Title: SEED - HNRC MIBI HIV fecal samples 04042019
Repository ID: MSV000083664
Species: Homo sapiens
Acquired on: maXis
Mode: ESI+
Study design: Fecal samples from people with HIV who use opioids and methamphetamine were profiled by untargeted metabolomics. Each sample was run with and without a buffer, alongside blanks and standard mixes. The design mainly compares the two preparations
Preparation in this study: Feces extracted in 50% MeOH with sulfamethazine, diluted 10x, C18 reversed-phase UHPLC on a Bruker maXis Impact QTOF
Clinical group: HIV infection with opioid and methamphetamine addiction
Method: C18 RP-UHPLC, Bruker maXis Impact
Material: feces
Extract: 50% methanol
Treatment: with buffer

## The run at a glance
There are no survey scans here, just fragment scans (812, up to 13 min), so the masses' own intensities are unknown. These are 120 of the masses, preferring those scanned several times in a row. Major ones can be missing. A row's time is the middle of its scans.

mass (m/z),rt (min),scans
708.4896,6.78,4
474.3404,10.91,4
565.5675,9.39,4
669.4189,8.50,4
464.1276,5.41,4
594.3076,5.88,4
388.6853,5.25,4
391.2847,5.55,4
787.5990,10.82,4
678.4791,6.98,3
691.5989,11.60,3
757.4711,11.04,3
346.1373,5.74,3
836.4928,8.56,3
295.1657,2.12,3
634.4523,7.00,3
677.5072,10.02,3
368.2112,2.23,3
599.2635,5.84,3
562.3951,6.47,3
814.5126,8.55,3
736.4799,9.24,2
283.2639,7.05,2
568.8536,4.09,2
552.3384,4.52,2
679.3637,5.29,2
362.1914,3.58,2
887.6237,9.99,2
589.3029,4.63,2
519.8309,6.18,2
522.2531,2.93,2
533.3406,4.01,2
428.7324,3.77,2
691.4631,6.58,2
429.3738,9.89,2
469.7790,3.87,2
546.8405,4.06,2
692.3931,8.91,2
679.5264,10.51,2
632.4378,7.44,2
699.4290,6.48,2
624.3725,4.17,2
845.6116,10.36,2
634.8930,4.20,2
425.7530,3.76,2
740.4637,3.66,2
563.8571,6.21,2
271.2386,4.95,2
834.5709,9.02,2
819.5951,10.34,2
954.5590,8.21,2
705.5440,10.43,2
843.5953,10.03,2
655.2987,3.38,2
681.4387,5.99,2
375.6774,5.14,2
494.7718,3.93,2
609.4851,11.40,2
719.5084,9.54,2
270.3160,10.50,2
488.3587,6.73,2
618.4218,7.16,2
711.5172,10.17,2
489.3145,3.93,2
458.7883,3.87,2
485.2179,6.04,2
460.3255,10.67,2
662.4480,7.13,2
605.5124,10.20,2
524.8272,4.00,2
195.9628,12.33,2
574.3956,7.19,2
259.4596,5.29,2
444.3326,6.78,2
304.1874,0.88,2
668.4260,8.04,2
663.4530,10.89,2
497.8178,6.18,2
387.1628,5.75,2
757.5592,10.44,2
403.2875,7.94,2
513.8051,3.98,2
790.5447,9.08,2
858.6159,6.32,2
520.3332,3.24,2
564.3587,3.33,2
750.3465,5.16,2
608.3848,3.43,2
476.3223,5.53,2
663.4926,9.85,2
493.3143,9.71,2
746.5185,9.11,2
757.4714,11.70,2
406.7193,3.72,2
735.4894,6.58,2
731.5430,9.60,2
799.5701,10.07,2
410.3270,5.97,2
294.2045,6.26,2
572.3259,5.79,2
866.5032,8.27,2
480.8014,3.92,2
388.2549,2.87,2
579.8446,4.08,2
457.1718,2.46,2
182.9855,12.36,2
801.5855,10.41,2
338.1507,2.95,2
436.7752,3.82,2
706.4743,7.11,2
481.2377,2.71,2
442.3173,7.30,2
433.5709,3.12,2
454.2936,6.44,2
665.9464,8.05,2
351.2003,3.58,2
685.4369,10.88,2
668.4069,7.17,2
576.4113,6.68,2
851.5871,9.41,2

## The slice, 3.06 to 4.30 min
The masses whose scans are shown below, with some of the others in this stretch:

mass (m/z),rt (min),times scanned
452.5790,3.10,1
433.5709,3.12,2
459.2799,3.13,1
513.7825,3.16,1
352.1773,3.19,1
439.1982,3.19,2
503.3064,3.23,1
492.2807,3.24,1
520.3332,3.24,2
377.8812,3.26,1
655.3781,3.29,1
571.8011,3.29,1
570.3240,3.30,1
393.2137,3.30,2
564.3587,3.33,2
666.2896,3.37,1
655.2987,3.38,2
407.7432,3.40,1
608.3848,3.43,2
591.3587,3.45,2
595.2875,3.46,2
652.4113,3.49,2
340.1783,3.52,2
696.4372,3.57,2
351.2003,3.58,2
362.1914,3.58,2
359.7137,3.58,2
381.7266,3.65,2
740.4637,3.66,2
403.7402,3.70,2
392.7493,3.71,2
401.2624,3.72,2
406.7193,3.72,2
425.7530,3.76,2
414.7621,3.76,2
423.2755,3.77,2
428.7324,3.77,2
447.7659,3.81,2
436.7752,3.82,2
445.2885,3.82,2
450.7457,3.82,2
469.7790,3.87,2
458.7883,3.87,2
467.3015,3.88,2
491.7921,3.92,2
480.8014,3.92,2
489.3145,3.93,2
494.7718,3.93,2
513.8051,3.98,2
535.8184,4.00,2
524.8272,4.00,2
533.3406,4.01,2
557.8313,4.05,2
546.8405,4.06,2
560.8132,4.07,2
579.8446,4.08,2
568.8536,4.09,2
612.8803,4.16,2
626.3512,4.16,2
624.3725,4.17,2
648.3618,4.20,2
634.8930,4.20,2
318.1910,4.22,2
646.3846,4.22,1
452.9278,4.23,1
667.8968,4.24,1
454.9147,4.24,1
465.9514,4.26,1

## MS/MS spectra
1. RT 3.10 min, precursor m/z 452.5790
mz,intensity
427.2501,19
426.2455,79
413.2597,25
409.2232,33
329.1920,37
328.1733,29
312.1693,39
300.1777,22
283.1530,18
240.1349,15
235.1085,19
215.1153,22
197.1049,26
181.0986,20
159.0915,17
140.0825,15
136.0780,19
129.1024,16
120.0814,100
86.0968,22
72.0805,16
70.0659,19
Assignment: Fragments with one fitting formula: 159.0915 C10H11N2+, 120.0814 C8H10N+, 86.0968 C5H12N+, 72.0805 C4H10N+, 70.0659 C4H8N+. No formula scored well. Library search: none.

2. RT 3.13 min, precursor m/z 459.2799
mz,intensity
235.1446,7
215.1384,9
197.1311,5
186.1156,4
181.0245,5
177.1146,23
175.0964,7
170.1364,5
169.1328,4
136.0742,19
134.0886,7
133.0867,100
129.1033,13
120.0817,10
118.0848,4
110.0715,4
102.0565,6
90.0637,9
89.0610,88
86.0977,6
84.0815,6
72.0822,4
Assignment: Fragments with one fitting formula: 133.0867 C6H13O3+, 129.1033 C6H13N2O+, 120.0817 C8H10N+, 84.0815 C5H10N+. No formula scored well. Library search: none.

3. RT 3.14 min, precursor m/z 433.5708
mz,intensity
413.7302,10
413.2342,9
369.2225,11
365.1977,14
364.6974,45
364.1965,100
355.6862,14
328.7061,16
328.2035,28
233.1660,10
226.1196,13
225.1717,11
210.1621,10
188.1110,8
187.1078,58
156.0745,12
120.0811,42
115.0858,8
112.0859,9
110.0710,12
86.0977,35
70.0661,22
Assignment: Fragments with one fitting formula: 120.0811 C8H10N+, 110.0710 C5H8N3+, 70.0661 C4H8N+. No formula scored well. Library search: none.

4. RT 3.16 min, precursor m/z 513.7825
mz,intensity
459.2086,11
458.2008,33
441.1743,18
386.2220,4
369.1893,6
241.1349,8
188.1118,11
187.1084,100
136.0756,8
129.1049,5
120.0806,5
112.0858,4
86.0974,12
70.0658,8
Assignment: Fragments with one fitting formula: 86.0974 C5H12N+, 70.0658 C4H8N+. No formula scored well. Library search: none.

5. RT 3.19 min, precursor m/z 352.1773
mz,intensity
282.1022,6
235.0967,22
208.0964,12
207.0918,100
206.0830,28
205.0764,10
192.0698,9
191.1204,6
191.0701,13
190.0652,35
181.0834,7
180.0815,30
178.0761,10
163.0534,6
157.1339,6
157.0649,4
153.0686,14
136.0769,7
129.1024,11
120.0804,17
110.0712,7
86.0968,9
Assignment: Tentatively CC(C)C(NCc1ccc(-c2ccccc2-c2nn[nH]n2)cc1)C(=O)O (C19H21N5O2, [M+H]+). (p = 0.59).
Candidates for C19H21N5O2 [M+H]+, with the chance of each: CC(C)C(NCc1ccc(-c2ccccc2-c2nn[nH]n2)cc1)C(=O)O, p=0.59; none of these, p=0.41
Peak formulas, by exact mass: 86.0968 C5H12N+; 110.0712 C5H8N3+; 120.0804 C8H10N+; 129.1024 C6H13N2O+; 136.0769 C8H10NO+; 157.0649 C11H9O+; 180.0815 C13H10N+; 190.0652 C14H8N+; 205.0764 C14H9N2+; 207.0918 C14H11N2+

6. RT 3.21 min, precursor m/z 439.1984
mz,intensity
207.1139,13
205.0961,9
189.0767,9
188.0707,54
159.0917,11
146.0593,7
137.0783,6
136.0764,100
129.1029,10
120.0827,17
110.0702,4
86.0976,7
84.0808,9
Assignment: C23H27N4O5+; most likely C23H26N4O5 as [M+H]+. No structure assigned. (p = 0.97). Likely class: Polypeptides.
Candidates for C23H26N4O5 [M+H]+, with the chance of each: CC(N)C(=O)NC(Cc1ccc(O)cc1)C(=O)NC(Cc1c[nH]c2ccccc12)C(=O)O, p=0.44; none of these, p=0.56
Peak formulas, by exact mass: 84.0808 C5H10N+; 86.0976 C5H12N+; 129.1029 C6H13N2O+; 136.0764 C8H10NO+; 159.0917 C10H11N2+; 188.0707 C11H10NO2+; 207.1139 C11H15N2O2+

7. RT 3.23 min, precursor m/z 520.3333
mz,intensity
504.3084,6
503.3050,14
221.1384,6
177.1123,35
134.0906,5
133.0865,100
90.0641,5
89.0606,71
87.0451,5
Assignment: Level 2: undecaethylene glycol | C22H46O12 | [M+NH4]+ | OCCOCCOCCOCCOCCOCCOCCOCCOCCOCCOCCO. Belongs to Organic oxygen compounds > Organooxygen compounds.
Peak formulas, by exact mass: 87.0451 C4H7O2+; 89.0606 C4H9O2+; 133.0865 C6H13O3+; 177.1123 C8H17O4+; 221.1384 C10H21O5+

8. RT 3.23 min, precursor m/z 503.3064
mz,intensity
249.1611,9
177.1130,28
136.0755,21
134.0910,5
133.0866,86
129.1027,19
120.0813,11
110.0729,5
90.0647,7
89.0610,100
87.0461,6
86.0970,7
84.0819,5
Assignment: Comes out with scan 7, and the two masses fit one molecule, C22H46O12, as [M+NH4]+ there and [M+H]+ here. Without that clue: Fragments with one fitting formula: 133.0866 C6H13O3+, 129.1027 C6H13N2O+, 120.0813 C8H10N+, 86.0970 C5H12N+. No formula scored well. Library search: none.

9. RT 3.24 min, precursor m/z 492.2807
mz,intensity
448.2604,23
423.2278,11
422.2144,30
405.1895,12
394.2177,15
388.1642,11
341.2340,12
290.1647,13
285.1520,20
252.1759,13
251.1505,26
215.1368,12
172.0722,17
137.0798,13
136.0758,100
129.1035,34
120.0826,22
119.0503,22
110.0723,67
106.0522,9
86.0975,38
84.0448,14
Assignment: Fragments with one fitting formula: 129.1035 C6H13N2O+, 86.0975 C5H12N+, 84.0448 C4H6NO+. No formula scored well. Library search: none.

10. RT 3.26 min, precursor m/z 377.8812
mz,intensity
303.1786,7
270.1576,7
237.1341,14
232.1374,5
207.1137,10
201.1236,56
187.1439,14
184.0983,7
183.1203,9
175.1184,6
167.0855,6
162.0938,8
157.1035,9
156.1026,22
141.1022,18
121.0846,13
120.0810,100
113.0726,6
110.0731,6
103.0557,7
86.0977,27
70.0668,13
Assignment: Fragments with one fitting formula: 156.1026 C8H14NO2+, 120.0810 C8H10N+. No formula scored well. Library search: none.

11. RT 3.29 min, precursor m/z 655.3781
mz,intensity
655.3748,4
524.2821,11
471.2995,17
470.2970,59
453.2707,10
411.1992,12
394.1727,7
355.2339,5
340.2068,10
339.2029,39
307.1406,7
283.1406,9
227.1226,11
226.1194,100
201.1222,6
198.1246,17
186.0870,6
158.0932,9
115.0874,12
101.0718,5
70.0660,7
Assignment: Fragments with one fitting formula: 115.0874 C5H11N2O+, 101.0718 C4H9N2O+, 70.0660 C4H8N+. No formula scored well. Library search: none.

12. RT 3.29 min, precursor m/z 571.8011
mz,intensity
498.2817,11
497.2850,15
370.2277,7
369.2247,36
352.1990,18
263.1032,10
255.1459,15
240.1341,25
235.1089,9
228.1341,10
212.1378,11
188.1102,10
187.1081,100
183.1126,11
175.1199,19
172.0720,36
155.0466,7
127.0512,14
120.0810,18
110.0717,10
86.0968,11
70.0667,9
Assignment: Fragments with one fitting formula: 172.0720 C6H10N3O3+, 120.0810 C8H10N+, 86.0968 C5H12N+. No formula scored well. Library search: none.

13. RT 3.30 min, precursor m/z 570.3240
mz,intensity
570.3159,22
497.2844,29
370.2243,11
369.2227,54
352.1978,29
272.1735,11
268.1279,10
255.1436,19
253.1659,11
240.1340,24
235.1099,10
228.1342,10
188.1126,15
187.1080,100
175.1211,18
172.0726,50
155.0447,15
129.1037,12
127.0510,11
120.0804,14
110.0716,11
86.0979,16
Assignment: Tentative composition C25H44N7O8+. The call may need more than this one scan. (p = 0.61).
Peak formulas, by exact mass: 110.0716 C5H8N3+; 120.0804 C8H10N+; 127.0510 C5H7N2O2+; 172.0726 C6H10N3O3+; 187.1080 C8H15N2O3+; 228.1342 C10H18N3O3+; 272.1735 C11H22N5O3+; 497.2844 C23H39N5O7+•

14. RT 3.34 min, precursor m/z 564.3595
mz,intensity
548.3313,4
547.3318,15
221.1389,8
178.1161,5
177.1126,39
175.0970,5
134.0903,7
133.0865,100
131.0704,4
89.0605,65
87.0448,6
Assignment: Neutral formula C24H50O13 ([M+NH4]+); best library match dodecaethylene glycol, SMILES OCCOCCOCCOCCOCCOCCOCCOCCOCCOCCOCCOCCO.
Peak formulas, by exact mass: 87.0448 C4H7O2+; 89.0605 C4H9O2+; 131.0704 C6H11O3+; 133.0865 C6H13O3+; 175.0970 C8H15O4+; 177.1126 C8H17O4+; 221.1389 C10H21O5+; 547.3318 C24H51O13+ (loss of NH3); 548.3313 C23H50NO13+ (loss of CH4)

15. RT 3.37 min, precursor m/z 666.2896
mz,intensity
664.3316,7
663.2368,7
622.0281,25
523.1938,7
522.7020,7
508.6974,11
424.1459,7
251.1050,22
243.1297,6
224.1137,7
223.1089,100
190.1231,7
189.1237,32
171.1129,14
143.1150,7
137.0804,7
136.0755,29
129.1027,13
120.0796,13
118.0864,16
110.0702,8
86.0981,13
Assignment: Fragments with one fitting formula: 129.1027 C6H13N2O+, 118.0864 C5H12NO2+. No formula scored well. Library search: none.

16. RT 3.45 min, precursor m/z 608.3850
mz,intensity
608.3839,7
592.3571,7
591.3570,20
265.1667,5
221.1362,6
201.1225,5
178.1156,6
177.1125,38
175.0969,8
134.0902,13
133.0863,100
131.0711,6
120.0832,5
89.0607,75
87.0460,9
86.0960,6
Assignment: Composition C26H58NO14+; not identified further. (p = 1.00).
Peak formulas, by exact mass: 89.0607 C4H9O2+; 131.0711 C6H11O3+; 133.0863 C6H13O3+; 175.0969 C8H15O4+; 177.1125 C8H17O4+; 265.1667 C12H25O6+; 592.3571 C25H54NO14+ (loss of CH4); 608.3839 C26H58NO14+ precursor

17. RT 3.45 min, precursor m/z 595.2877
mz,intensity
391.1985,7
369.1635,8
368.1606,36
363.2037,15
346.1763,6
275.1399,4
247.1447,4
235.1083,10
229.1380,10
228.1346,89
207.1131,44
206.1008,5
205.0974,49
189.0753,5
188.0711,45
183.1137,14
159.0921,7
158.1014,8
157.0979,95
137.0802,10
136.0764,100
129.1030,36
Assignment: C30H39N6O7+; most likely C30H38N6O7 as [M+H]+. No structure assigned. (p = 0.99).
Peak formulas, by exact mass: 129.1030 C6H13N2O+; 136.0764 C8H10NO+; 157.0979 C7H13N2O2+; 159.0921 C10H11N2+; 183.1137 C9H15N2O2+; 188.0711 C11H10NO2+; 205.0974 C11H13N2O2+; 207.1131 C11H15N2O2+; 228.1346 C10H18N3O3+; 235.1083 C12H15N2O3+; 247.1447 C14H19N2O2+; 275.1399 C15H19N2O3+; 346.1763 C18H24N3O4+; 363.2037 C18H27N4O4+; 368.1606 C20H22N3O4+; 391.1985 C19H27N4O5+

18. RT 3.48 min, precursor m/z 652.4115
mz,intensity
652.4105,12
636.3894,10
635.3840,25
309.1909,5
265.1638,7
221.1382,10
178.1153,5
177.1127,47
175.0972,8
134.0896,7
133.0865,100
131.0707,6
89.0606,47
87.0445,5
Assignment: Formula C28H58O15, ion [M+NH4]+. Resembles HO-PEG14-OH (OCCOCCOCCOCCOCCOCCOCCOCCOCCOCCOCCOCCOCCOCCO) but not peak for peak; possibly an isomer.
Peak formulas, by exact mass: 87.0445 C4H7O2+; 89.0606 C4H9O2+; 131.0707 C6H11O3+; 133.0865 C6H13O3+; 175.0972 C8H15O4+; 177.1127 C8H17O4+; 221.1382 C10H21O5+; 652.4105 C28H62NO15+ precursor

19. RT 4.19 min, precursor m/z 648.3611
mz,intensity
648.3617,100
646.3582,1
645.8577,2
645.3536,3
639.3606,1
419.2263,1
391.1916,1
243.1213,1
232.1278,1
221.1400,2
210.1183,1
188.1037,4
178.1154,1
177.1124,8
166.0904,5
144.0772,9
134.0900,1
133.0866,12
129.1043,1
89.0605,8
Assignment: Fragments with one fitting formula: 144.0772 C5H10N3O2+, 133.0866 C6H13O3+, 89.0605 C4H9O2+. No formula scored well. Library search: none.

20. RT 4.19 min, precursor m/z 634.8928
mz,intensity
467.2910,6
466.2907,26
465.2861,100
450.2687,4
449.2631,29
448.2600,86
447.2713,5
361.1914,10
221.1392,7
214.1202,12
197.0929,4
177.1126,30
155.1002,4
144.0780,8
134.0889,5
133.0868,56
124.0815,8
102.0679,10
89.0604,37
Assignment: Fragments with one fitting formula: 133.0868 C6H13O3+, 89.0604 C4H9O2+. No formula scored well. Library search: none.

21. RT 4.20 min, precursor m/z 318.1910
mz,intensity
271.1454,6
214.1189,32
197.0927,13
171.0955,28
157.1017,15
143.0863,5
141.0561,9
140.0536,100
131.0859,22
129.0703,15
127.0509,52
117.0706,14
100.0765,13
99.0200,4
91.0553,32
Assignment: Fragments with one fitting formula: 157.1017 C12H13+, 143.0863 C11H11+, 129.0703 C10H9+, 127.0509 C5H7N2O2+, 117.0706 C9H9+, 100.0765 C5H10NO+, 91.0553 C7H7+. No formula scored well. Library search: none.

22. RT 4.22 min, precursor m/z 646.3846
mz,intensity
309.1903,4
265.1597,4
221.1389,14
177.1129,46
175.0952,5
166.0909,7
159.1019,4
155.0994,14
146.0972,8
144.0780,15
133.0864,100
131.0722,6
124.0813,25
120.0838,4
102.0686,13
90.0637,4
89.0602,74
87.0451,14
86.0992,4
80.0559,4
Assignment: Fragments with one fitting formula: 146.0972 C10H12N+, 133.0864 C6H13O3+, 89.0602 C4H9O2+, 87.0451 C4H7O2+. No formula scored well. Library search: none.

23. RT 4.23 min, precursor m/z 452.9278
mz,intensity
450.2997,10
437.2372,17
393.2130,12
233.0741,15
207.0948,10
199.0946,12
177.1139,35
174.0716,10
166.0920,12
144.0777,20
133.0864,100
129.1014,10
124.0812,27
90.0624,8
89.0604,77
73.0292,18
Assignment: Fragments with one fitting formula: 133.0864 C6H13O3+, 89.0604 C4H9O2+, 73.0292 C3H5O2+. No formula scored well. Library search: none.

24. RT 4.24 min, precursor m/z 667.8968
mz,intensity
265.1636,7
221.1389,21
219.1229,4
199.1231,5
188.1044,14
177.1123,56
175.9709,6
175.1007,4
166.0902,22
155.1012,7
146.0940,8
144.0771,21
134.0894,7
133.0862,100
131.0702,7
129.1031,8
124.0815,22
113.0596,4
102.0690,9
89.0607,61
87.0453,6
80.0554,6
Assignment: Fragments with one fitting formula: 144.0771 C5H10N3O2+, 129.1031 C6H13N2O+, 89.0607 C4H9O2+. No formula scored well. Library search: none.

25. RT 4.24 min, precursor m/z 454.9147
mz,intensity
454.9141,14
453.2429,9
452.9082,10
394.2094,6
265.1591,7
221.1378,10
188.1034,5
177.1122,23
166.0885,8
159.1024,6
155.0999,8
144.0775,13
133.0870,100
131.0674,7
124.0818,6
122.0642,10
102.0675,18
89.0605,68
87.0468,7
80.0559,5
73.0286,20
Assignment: Fragments with one fitting formula: 159.1024 C8H15O3+, 133.0870 C6H13O3+, 89.0605 C4H9O2+, 73.0286 C3H5O2+. No formula scored well. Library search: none.

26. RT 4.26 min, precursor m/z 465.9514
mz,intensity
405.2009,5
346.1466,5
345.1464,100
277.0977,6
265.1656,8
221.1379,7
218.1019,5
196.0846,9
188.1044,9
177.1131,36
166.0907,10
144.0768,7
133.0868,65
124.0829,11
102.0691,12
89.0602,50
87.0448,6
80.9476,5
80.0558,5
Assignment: Fragments with one fitting formula: 144.0768 C5H10N3O2+, 133.0868 C6H13O3+, 89.0602 C4H9O2+, 87.0448 C4H7O2+. No formula scored well. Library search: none.

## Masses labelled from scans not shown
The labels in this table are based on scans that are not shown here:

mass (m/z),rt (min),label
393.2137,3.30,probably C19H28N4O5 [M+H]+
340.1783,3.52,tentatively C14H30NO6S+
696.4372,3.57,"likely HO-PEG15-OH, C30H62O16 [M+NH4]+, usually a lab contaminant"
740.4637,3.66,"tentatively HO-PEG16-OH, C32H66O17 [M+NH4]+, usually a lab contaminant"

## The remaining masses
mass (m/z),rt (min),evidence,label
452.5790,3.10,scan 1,not assigned
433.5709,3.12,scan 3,not assigned
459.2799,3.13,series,"probably a PEG-type polymer or detergent, one of a series 44.026 Da apart in neutral mass"
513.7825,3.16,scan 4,not assigned
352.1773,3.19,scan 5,"tentatively CC(C)C(NCc1ccc(-c2ccccc2-c2nn[nH]n2)cc1)C(=O)O, C19H21N5O2 [M+H]+"
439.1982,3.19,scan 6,probably C23H26N4O5 [M+H]+
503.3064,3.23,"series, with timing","probably [M+H]+ of the molecule that gives 520.3332 (putatively undecaethylene glycol), usually a lab contaminant"
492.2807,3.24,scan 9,not assigned
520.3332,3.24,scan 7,"putatively undecaethylene glycol, C22H46O12 [M+NH4]+, usually a lab contaminant"
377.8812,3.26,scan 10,not assigned
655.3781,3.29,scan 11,not assigned
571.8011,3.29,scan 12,not assigned
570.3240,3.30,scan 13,tentatively C25H44N7O8+
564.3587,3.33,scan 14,"putatively dodecaethylene glycol, C24H50O13 [M+NH4]+, usually a lab contaminant"
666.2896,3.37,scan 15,not assigned
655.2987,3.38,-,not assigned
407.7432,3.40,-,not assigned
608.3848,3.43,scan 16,"C26H58NO14+, in a PEG-type series, so probably a contaminant"
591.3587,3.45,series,"probably a PEG-type polymer or detergent, one of a series 44.026 Da apart in neutral mass"
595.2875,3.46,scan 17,probably C30H38N6O7 [M+H]+
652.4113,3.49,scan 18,"tentatively HO-PEG14-OH or an isomer, C28H58O15 [M+NH4]+, usually a lab contaminant"
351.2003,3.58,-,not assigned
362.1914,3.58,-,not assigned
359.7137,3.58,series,"probably a PEG-type polymer or detergent, one of a series 44.026 Da apart in neutral mass"
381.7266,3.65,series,"probably a PEG-type polymer or detergent, one of a series 44.026 Da apart in neutral mass"
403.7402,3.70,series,"probably a PEG-type polymer or detergent, one of a series 44.026 Da apart in neutral mass"
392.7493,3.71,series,"probably a PEG-type polymer or detergent, one of a series 44.026 Da apart in neutral mass"
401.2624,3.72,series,"probably a PEG-type polymer or detergent, one of a series 44.026 Da apart in neutral mass"
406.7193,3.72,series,"probably a PEG-type polymer or detergent, one of a series 44.026 Da apart in neutral mass"
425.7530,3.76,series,"probably a PEG-type polymer or detergent, one of a series 44.026 Da apart in neutral mass"
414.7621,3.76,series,"probably a PEG-type polymer or detergent, one of a series 44.026 Da apart in neutral mass"
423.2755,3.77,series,"probably a PEG-type polymer or detergent, one of a series 44.026 Da apart in neutral mass"
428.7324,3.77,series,"probably a PEG-type polymer or detergent, one of a series 44.026 Da apart in neutral mass"
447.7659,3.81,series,"probably a PEG-type polymer or detergent, one of a series 44.026 Da apart in neutral mass"
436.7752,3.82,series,"probably a PEG-type polymer or detergent, one of a series 44.026 Da apart in neutral mass"
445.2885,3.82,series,"probably a PEG-type polymer or detergent, one of a series 44.026 Da apart in neutral mass"
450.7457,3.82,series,"probably a PEG-type polymer or detergent, one of a series 44.026 Da apart in neutral mass"
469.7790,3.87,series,"probably a PEG-type polymer or detergent, one of a series 44.026 Da apart in neutral mass"
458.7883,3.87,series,"probably a PEG-type polymer or detergent, one of a series 44.026 Da apart in neutral mass"
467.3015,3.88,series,"probably a PEG-type polymer or detergent, one of a series 44.026 Da apart in neutral mass"
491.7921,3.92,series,"probably a PEG-type polymer or detergent, one of a series 44.026 Da apart in neutral mass"
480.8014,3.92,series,"probably a PEG-type polymer or detergent, one of a series 44.026 Da apart in neutral mass"
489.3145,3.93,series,"probably a PEG-type polymer or detergent, one of a series 44.026 Da apart in neutral mass"
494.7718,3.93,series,"probably a PEG-type polymer or detergent, one of a series 44.026 Da apart in neutral mass"
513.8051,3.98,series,"probably a PEG-type polymer or detergent, one of a series 44.026 Da apart in neutral mass"
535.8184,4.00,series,"probably a PEG-type polymer or detergent, one of a series 44.026 Da apart in neutral mass"
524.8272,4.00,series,"probably a PEG-type polymer or detergent, one of a series 44.026 Da apart in neutral mass"
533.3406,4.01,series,"probably a PEG-type polymer or detergent, one of a series 44.026 Da apart in neutral mass"
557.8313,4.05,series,"probably a PEG-type polymer or detergent, one of a series 44.026 Da apart in neutral mass"
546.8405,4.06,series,"probably a PEG-type polymer or detergent, one of a series 44.026 Da apart in neutral mass"
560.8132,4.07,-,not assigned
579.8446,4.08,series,"probably a PEG-type polymer or detergent, one of a series 44.026 Da apart in neutral mass"
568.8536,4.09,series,"probably a PEG-type polymer or detergent, one of a series 44.026 Da apart in neutral mass"
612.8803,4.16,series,"probably a PEG-type polymer or detergent, one of a series 44.026 Da apart in neutral mass"
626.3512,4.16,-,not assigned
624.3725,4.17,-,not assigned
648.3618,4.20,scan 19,not assigned
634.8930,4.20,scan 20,not assigned
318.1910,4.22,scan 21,not assigned
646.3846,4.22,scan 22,not assigned
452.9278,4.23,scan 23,not assigned
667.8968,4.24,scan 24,not assigned
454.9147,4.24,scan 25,not assigned
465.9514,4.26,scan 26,not assigned

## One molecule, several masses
- At 3.24 min, 2 masses probably come from one molecule, putatively undecaethylene glycol (C22H46O12), usually a lab contaminant: 520.3332 [M+NH4]+ and 503.3064 [M+H]+.